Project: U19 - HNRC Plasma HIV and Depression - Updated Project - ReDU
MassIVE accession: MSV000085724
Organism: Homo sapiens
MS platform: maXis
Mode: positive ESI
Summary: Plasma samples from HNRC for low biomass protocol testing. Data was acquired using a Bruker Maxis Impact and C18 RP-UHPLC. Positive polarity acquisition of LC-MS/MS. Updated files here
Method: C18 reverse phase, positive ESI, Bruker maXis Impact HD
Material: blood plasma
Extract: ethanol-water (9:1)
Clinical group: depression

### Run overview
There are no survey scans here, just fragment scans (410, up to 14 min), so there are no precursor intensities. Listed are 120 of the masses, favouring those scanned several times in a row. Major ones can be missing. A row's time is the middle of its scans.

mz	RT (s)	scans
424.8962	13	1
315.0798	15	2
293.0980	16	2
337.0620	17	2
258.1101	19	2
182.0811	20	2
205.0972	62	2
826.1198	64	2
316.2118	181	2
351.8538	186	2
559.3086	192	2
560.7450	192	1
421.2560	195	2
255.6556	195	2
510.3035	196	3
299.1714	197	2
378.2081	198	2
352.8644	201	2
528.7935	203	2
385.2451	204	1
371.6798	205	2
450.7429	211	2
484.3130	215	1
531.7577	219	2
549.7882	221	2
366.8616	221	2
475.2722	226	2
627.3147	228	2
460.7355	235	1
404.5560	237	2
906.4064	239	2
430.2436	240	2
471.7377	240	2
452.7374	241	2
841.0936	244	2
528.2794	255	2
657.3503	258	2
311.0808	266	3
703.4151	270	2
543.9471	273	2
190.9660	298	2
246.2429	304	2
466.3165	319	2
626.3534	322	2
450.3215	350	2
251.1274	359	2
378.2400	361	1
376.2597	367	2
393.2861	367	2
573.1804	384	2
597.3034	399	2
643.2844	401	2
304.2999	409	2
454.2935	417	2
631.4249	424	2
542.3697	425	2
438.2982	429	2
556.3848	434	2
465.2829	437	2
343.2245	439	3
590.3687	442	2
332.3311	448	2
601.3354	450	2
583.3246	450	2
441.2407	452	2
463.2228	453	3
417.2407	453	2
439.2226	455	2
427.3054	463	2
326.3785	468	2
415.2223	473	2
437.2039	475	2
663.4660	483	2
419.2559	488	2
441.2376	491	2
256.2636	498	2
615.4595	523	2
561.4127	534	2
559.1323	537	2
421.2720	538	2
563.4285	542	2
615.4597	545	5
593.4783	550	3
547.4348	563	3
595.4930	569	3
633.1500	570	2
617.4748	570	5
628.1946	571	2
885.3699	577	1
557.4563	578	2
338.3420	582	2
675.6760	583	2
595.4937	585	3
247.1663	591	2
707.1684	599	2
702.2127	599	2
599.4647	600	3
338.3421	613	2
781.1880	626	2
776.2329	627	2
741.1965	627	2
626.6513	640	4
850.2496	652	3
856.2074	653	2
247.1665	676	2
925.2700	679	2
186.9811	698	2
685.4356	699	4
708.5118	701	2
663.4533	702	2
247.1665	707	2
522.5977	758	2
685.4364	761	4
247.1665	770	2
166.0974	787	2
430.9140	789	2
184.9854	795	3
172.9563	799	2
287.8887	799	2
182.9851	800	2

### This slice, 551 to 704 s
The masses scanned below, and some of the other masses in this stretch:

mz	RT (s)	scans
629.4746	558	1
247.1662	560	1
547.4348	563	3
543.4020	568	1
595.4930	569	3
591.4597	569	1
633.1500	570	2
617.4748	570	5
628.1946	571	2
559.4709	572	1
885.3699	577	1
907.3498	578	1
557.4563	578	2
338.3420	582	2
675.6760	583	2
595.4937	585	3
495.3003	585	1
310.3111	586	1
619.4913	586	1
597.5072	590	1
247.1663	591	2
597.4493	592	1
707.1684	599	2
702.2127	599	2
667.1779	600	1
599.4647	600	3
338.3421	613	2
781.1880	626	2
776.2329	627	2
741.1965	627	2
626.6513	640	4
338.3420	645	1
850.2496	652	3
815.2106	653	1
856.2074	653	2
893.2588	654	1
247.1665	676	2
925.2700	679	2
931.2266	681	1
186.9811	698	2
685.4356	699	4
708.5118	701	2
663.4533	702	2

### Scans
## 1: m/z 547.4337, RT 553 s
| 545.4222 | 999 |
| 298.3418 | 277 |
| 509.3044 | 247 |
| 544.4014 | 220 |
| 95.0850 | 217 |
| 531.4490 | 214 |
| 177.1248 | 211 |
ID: Tentative composition C34H59O5+. A better scan would help confirm this.

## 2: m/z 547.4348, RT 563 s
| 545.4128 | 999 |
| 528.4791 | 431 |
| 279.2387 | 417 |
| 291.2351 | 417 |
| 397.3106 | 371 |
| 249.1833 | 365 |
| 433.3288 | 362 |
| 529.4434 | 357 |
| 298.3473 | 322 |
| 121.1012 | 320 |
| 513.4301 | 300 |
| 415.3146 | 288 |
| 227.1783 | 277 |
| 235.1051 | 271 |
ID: Tentative composition C34H59O5+. A better scan would help confirm this.

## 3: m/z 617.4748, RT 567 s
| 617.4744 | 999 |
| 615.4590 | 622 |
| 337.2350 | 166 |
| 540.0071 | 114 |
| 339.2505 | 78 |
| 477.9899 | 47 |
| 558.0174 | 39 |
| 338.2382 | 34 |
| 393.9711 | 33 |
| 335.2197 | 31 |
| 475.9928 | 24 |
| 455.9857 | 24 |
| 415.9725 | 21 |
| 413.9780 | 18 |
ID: Tentative composition C36H66NaO6+.

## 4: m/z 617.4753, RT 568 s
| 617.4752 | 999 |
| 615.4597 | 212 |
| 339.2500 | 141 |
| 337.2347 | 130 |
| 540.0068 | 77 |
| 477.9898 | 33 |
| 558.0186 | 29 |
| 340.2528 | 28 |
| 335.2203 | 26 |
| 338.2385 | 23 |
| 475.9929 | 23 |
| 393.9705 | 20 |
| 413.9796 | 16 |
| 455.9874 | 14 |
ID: Tentative composition C36H66NaO6+. A better scan would help confirm this.

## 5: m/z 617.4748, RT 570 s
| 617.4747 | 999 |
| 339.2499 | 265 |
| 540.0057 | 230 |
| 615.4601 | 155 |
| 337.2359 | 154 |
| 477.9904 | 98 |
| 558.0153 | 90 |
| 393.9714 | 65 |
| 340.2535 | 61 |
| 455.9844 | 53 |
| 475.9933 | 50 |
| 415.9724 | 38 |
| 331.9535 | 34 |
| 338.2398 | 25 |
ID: Tentative composition C36H66NaO6+. A better scan would help confirm this.

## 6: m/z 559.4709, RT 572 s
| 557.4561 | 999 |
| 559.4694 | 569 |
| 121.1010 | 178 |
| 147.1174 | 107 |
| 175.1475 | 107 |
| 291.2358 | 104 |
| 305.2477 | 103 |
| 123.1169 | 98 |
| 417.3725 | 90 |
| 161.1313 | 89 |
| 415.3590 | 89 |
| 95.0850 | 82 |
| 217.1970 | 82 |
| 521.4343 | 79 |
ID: Tentative composition C36H63O4+.

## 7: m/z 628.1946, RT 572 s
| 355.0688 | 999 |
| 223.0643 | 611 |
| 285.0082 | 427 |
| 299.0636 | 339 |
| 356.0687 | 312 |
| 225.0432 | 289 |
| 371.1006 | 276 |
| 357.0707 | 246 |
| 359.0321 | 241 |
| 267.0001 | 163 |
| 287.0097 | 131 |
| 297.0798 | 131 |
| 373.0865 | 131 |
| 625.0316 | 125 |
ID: Likely siloxane background ion. Confidence 0.95.

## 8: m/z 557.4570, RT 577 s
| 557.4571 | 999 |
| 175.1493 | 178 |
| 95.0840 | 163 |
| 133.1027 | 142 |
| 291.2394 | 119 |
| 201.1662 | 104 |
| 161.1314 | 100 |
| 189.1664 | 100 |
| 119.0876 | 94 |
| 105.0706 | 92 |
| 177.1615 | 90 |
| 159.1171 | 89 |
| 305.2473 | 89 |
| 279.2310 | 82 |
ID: Tentative composition C36H61O4+.

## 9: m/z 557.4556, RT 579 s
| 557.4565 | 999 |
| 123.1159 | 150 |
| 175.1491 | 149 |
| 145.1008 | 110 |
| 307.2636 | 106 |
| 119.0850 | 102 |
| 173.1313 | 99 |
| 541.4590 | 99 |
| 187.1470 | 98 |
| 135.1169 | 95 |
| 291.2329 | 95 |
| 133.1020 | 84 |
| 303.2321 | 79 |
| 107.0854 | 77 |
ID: Tentative composition C36H61O4+. Confidence 0.85.
Peak assignments:
- m/z 107.0854 C8H11+
- m/z 119.0850 C9H11+
- m/z 123.1159 C9H15+
- m/z 133.1020 C10H13+
- m/z 135.1169 C10H15+
- m/z 145.1008 C11H13+
- m/z 173.1313 C13H17+
- m/z 187.1470 C14H19+
- m/z 303.2321 C20H31O2+
- m/z 307.2636 C20H35O2+
- m/z 557.4565 C36H61O4+ (precursor)

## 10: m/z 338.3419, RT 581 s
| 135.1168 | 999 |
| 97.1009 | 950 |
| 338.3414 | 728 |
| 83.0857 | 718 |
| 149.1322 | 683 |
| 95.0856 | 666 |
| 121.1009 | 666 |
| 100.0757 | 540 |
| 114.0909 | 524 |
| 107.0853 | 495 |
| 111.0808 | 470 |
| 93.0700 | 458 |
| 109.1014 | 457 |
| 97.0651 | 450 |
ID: The ion is C22H44NO+. Confidence 1.00. Class: Fatty Acyls.
Peak assignments:
- m/z 83.0857 C6H11+
- m/z 93.0700 C7H9+
- m/z 95.0856 C7H11+
- m/z 97.0651 C6H9O+
- m/z 97.1009 C7H13+
- m/z 100.0757 C5H10NO+
- m/z 107.0853 C8H11+
- m/z 109.1014 C8H13+
- m/z 111.0808 C7H11O+
- m/z 114.0909 C6H12NO+
- m/z 121.1009 C9H13+
- m/z 135.1168 C10H15+
- m/z 149.1322 C11H17+
- m/z 338.3414 C22H44NO+ (precursor)

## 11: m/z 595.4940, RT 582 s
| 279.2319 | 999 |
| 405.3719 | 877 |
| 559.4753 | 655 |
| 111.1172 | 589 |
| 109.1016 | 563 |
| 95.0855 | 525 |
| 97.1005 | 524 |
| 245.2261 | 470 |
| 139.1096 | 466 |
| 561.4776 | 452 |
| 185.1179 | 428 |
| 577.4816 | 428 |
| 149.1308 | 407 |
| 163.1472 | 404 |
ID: Tentative composition C36H67O6+. Confidence 0.80.
Peak assignments:
- m/z 95.0855 C7H11+
- m/z 97.1005 C7H13+
- m/z 109.1016 C8H13+
- m/z 111.1172 C8H15+
- m/z 163.1472 C12H19+
- m/z 185.1179 C10H17O3+
- m/z 245.2261 C18H29+
- m/z 279.2319 C18H31O2+
- m/z 405.3719 C27H49O2+
- m/z 577.4816 C36H65O5+ (loss of H2O)

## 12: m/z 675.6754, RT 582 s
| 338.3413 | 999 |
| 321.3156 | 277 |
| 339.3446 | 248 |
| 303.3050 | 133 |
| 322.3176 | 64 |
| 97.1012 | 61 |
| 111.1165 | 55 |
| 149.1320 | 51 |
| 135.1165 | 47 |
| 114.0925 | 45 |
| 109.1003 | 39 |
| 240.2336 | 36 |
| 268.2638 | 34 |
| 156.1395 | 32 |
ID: The ion is C44H87N2O2+. Confidence 0.99. Class: Fatty Acyls.
Peak assignments:
- m/z 97.1012 C7H13+
- m/z 111.1165 C8H15+
- m/z 135.1165 C10H15+
- m/z 149.1320 C11H17+
- m/z 303.3050 C22H39+
- m/z 321.3156 C22H41O+
- m/z 338.3413 C22H44NO+

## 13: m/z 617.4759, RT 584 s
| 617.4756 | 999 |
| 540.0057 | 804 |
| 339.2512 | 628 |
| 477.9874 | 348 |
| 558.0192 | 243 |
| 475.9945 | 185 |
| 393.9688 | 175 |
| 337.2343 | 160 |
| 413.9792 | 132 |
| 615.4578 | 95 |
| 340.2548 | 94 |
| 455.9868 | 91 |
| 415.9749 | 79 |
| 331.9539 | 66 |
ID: Tentative composition C36H66NaO6+. This ion alone may not settle the call. Some main peaks are unassigned, so the spectrum may be mixed.

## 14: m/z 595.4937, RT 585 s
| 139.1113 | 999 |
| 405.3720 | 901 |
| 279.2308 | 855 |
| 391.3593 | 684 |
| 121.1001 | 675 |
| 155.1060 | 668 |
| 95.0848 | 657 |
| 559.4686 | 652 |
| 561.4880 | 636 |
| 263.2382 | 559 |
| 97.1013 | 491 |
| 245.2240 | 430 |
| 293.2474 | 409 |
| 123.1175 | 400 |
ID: C36H67O6+; most likely C36H66O6 as [M+H]+. No structure assigned. Confidence 0.71.
Peak assignments:
- m/z 95.0848 C7H11+
- m/z 97.1013 C7H13+
- m/z 121.1001 C9H13+
- m/z 123.1175 C9H15+
- m/z 139.1113 C9H15O+
- m/z 155.1060 C9H15O2+
- m/z 279.2308 C18H31O2+
- m/z 293.2474 C19H33O2+
- m/z 405.3720 C27H49O2+

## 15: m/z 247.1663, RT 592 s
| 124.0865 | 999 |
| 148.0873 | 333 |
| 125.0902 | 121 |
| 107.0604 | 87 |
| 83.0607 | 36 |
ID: Tentative composition C12H19N6+. Confidence 0.74.
Peak assignments:
- m/z 107.0604 C6H7N2+
- m/z 124.0865 C6H10N3+
- m/z 148.0873 C8H10N3+ (loss of C4H9N3)

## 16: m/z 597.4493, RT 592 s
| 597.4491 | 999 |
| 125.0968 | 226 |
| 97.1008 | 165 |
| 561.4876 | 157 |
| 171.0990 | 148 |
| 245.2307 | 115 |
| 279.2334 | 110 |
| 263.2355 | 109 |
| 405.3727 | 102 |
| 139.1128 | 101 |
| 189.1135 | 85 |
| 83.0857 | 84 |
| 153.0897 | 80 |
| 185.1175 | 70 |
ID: By mass alone: 97.1008 C7H13+, 83.0857 C6H11+. No formula scored well. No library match.

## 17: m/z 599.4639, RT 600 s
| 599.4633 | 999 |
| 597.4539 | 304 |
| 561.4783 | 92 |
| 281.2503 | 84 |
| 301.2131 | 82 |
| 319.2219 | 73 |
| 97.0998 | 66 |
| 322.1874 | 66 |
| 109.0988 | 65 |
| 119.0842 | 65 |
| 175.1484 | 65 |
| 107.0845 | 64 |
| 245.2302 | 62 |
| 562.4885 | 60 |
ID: Tentative composition C36H64NaO5+. This ion alone may not settle the call.

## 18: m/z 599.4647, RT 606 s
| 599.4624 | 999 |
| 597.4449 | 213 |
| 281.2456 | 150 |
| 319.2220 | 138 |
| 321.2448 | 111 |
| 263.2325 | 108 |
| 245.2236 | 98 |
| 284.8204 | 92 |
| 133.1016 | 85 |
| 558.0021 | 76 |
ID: Tentative composition C36H64NaO5+. This ion alone may not settle the call.

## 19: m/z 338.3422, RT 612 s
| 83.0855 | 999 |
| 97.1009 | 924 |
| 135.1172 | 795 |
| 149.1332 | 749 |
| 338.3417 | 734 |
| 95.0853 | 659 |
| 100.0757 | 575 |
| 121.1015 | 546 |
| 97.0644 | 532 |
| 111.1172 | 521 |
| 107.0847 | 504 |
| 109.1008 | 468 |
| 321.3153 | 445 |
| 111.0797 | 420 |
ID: C22H44NO+; most likely C22H43NO as [M+H]+. No structure assigned. Confidence 0.96. Class: Fatty Acyls.
Peak assignments:
- m/z 83.0855 C6H11+
- m/z 95.0853 C7H11+
- m/z 97.0644 C6H9O+
- m/z 97.1009 C7H13+
- m/z 100.0757 C5H10NO+
- m/z 107.0847 C8H11+
- m/z 109.1008 C8H13+
- m/z 111.0797 C7H11O+
- m/z 111.1172 C8H15+
- m/z 121.1015 C9H13+
- m/z 135.1172 C10H15+
- m/z 149.1332 C11H17+
- m/z 321.3153 C22H41O+ (loss of NH3)
- m/z 338.3417 C22H44NO+ (precursor)

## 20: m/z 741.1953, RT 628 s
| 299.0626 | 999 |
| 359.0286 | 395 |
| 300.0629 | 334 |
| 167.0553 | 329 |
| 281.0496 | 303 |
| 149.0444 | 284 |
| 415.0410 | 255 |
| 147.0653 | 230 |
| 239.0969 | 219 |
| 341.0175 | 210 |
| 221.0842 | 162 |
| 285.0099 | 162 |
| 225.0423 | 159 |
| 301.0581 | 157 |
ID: By mass alone: 149.0444 C5H9O5+, 147.0653 C6H11O4+. No formula scored well. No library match.

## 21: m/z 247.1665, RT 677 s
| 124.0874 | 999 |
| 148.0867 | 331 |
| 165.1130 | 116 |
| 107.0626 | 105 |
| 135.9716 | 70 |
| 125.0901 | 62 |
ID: Tentative composition C12H19N6+. Confidence 0.74.
Peak assignments:
- m/z 124.0874 C6H10N3+
- m/z 148.0867 C8H10N3+ (loss of C4H9N3)
- m/z 165.1130 C8H13N4+ (loss of C4H6N2)

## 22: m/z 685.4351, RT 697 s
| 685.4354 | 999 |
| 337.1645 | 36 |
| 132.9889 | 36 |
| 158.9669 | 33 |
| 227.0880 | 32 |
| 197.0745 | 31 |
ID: Tentative composition C42H63NaO4P+. This ion alone may not settle the call.

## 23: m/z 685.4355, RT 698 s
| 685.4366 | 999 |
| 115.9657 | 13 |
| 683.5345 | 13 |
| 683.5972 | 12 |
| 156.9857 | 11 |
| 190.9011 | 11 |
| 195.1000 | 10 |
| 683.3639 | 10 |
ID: The ion is C42H63NaO4P+. This ion alone may not settle the call.

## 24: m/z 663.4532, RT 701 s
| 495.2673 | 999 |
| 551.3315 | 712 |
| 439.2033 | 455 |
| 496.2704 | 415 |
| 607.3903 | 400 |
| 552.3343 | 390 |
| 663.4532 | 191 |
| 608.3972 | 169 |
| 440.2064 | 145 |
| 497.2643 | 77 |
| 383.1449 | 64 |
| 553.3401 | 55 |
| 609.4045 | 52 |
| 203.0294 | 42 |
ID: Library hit: Tris(2,4-di-tert-butylphenyl)phosphate; C42H63O4P; [M+H]+; CC(C)(C)c1ccc(OP(=O)(Oc2ccc(C(C)(C)C)cc2C(C)(C)C)Oc2ccc(C(C)(C)C)cc2C(C)(C)C)c(C(C)(C)C)c1. Compound class: Organic phosphoric acids and derivatives.
Peak assignments:
- m/z 439.2033 C26H32O4P+
- m/z 495.2673 C30H40O4P+
- m/z 552.3343 C34H49O4P+•
- m/z 607.3903 C38H56O4P+ (loss of C4H8)
- m/z 608.3972 C38H57O4P+•
- m/z 663.4532 C42H64O4P+ (precursor)

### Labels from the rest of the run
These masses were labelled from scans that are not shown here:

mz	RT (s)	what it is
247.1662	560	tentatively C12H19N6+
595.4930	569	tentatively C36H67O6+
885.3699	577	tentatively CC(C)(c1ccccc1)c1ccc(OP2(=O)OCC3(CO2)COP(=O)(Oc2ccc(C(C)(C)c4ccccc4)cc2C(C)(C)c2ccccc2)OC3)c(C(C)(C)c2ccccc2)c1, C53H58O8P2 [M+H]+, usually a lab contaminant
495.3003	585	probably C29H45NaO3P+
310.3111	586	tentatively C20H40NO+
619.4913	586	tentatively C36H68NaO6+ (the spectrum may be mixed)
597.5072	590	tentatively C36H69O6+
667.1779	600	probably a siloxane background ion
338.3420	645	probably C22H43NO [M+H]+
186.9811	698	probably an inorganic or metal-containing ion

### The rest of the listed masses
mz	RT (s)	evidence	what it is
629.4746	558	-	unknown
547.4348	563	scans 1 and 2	tentatively C34H59O5+
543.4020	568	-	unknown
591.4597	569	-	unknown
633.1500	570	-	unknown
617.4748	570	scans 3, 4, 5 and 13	tentatively C36H66NaO6+
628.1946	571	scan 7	probably a siloxane background ion
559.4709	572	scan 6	tentatively C36H63O4+
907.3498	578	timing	probably [M+Na]+ of the molecule that gives 885.3699 (C53H58O8P2), usually a lab contaminant
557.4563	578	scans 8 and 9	tentatively C36H61O4+
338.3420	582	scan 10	C22H44NO+
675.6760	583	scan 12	C44H87N2O2+
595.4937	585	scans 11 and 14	probably C36H66O6 [M+H]+
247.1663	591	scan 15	tentatively C12H19N6+
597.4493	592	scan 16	unknown
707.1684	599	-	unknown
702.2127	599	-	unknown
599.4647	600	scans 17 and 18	tentatively C36H64NaO5+
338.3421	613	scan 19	probably C22H43NO [M+H]+
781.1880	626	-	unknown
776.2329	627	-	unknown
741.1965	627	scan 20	unknown
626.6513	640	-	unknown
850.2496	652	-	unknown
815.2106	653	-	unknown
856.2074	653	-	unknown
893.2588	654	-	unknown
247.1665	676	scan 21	tentatively C12H19N6+
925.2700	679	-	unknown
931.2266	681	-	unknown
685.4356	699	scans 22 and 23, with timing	probably [M+Na]+ of the molecule that gives 663.4533 (putatively Tris(2,4-di-tert-butylphenyl)phosphate), usually a lab contaminant
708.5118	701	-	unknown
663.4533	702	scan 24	putatively Tris(2,4-di-tert-butylphenyl)phosphate, C42H63O4P [M+H]+, usually a lab contaminant

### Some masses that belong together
- At 577 s, 2 masses probably come from one molecule, tentatively CC(C)(c1ccccc1)c1ccc(OP2(=O)OCC3(CO2)COP(=O)(Oc2ccc(C(C)(C)c4ccccc4)cc2C(C)(C)c2ccccc2)OC3)c(C(C)(C)c2ccccc2)c1 (C53H58O8P2), usually a lab contaminant: 885.3699 [M+H]+ and 907.3498 [M+Na]+.
- At 702 s, 2 masses probably come from one molecule, putatively Tris(2,4-di-tert-butylphenyl)phosphate (C42H63O4P), usually a lab contaminant: 663.4533 [M+H]+ and 685.4356 [M+Na]+.